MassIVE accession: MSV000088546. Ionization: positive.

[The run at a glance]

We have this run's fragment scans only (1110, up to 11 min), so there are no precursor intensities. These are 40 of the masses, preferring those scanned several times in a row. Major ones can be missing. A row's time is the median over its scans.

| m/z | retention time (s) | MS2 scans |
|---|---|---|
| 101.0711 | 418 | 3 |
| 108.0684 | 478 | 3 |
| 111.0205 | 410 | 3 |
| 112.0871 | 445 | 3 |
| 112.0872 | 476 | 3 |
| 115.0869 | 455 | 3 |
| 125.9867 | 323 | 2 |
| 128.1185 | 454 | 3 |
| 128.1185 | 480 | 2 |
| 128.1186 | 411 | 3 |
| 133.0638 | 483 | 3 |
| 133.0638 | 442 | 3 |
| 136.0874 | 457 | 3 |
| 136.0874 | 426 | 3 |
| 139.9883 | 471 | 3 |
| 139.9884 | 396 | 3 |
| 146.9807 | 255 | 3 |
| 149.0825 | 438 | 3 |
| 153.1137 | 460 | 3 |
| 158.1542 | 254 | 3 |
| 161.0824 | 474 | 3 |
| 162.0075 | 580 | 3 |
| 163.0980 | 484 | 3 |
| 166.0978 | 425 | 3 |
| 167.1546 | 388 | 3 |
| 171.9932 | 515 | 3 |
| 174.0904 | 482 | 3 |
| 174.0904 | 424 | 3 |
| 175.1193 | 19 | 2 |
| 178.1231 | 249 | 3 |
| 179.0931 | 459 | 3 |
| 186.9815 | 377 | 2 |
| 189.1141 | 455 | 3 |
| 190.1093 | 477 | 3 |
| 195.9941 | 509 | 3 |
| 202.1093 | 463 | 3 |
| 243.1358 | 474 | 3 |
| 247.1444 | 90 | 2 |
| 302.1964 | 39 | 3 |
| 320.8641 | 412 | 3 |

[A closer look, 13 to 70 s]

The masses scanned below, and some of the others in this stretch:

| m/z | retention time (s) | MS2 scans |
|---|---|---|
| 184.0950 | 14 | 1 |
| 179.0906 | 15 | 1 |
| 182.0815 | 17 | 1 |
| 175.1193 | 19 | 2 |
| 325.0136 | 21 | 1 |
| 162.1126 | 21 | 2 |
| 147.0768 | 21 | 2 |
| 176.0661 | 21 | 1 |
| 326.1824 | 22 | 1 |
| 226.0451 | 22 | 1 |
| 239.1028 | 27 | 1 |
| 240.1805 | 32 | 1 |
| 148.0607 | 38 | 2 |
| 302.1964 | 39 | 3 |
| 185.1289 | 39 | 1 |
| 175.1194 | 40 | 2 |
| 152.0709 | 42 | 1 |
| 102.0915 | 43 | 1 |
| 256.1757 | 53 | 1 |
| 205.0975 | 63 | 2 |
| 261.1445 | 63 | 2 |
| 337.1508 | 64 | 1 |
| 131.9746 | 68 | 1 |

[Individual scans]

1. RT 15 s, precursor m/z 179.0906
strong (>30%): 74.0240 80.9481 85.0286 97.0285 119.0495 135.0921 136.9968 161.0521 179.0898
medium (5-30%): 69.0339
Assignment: No annotation.

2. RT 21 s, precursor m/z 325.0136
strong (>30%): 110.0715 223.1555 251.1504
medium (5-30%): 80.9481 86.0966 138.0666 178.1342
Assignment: Small ions: 110.0715 C5H8N3+, 86.0966 C5H12N+.

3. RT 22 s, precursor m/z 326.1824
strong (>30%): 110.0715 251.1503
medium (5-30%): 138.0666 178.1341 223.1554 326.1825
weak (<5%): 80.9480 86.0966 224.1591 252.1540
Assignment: Precursor loses C2H5NO2 to 251.1503. Fragment formulas: 251.1503 C12H19N4O2+, 223.1554 C11H19N4O+, 110.0715 C5H8N3+. [M+H]+ of C14H23N5O4; a weak lead is CC(C)CC(NC(=O)C(N)Cc1cnc[nH]1)C(=O)NCC(=O)O or something close to it. Class: Polypeptides.
Possible structures for C14H23N5O4 [M+H]+ (probability):
- CC(C)CC(NC(=O)C(N)Cc1cnc[nH]1)C(=O)NCC(=O)O 0.17
- CCC(C)C(NC(=O)C(N)Cc1cnc[nH]1)C(=O)NCC(=O)O 0.05
- other 0.78

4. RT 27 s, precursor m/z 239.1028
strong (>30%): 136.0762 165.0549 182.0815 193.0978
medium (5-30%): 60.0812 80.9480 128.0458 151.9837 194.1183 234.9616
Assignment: Precursor loses CH2O2 to 193.0978. Likely Gly-Tyr, NCC(=O)NC(Cc1ccc(O)cc1)C(=O)O or a close isomer (C11H14N2O4, [M+H]+).

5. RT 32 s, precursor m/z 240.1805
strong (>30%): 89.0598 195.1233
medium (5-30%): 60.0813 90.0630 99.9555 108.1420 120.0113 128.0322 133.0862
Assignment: Precursor loses C2H7N to 195.1233. Fragment formulas: 195.1233 C8H19O5+, 89.0598 C4H9O2+. Likely 3,6,9,12-Tetraoxatetradecan-1-ol, CCOCCOCCOCCOCCO (C10H22O5, [M+NH4]+).
Possible structures for C10H22O5 [M+NH4]+ (probability):
- 3,6,9,12-Tetraoxatetradecan-1-ol, CCOCCOCCOCCOCCO 0.71
- other 0.29

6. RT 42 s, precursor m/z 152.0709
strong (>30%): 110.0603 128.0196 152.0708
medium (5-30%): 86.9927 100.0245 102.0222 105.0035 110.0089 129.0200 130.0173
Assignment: Precursor loses C2H2O to 110.0603. Likely Acetaminophen, CC(=O)Nc1ccc(O)cc1 (C8H9NO2, [M+H]+).

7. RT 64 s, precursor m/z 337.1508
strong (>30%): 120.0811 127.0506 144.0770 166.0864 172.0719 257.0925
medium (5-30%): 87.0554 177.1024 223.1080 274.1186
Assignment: Assigned ions: 166.0864 C9H12NO2+, 144.0770 C5H10N3O2+, 127.0506 C5H7N2O2+, 120.0811 C8H10N+. Likely Asn-Gly-Phe, NC(=O)CC(N)C(=O)NCC(=O)NC(Cc1ccccc1)C(=O)O or a close isomer (C15H20N4O5, [M+H]+).

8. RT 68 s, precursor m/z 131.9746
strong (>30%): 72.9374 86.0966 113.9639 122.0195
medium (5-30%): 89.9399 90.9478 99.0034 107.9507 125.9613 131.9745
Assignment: Reads as iron adduct ion (FeC2H6NO2+).

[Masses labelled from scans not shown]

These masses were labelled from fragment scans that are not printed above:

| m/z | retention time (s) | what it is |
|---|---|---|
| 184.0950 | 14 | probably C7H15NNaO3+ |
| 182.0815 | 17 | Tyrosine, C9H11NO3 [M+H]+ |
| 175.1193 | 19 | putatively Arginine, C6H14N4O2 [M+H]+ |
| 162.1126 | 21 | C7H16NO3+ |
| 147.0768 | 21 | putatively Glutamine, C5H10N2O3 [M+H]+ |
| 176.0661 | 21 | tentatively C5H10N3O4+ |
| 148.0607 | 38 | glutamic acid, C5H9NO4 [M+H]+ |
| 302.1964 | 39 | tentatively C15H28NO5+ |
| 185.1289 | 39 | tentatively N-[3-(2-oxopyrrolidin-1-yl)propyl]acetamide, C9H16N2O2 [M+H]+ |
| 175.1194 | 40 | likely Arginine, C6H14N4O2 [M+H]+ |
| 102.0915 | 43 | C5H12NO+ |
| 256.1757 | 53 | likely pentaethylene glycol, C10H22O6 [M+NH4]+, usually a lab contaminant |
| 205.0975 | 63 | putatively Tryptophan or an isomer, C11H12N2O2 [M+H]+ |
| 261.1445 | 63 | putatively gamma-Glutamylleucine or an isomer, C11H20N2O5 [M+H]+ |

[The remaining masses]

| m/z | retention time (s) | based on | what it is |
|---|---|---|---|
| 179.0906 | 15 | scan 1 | unknown |
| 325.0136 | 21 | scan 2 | unknown |
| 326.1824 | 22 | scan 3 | tentatively CC(C)CC(NC(=O)C(N)Cc1cnc[nH]1)C(=O)NCC(=O)O or an isomer, C14H23N5O4 [M+H]+ |
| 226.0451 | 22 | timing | probably [M+2Na-H]+ of the molecule that gives 182.0815 (Tyrosine) |
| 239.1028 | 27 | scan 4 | likely Gly-Tyr or an isomer, C11H14N2O4 [M+H]+ |
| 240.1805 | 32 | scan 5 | likely 3,6,9,12-Tetraoxatetradecan-1-ol, C10H22O5 [M+NH4]+, usually a lab contaminant |
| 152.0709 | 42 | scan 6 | likely Acetaminophen, C8H9NO2 [M+H]+ |
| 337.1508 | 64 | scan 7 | likely Asn-Gly-Phe or an isomer, C15H20N4O5 [M+H]+ |
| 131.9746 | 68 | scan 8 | probably an iron adduct ion |

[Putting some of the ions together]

- At 17 s, 2 masses probably come from one molecule, Tyrosine (C9H11NO3): 182.0815 [M+H]+ and 226.0451 [M+2Na-H]+.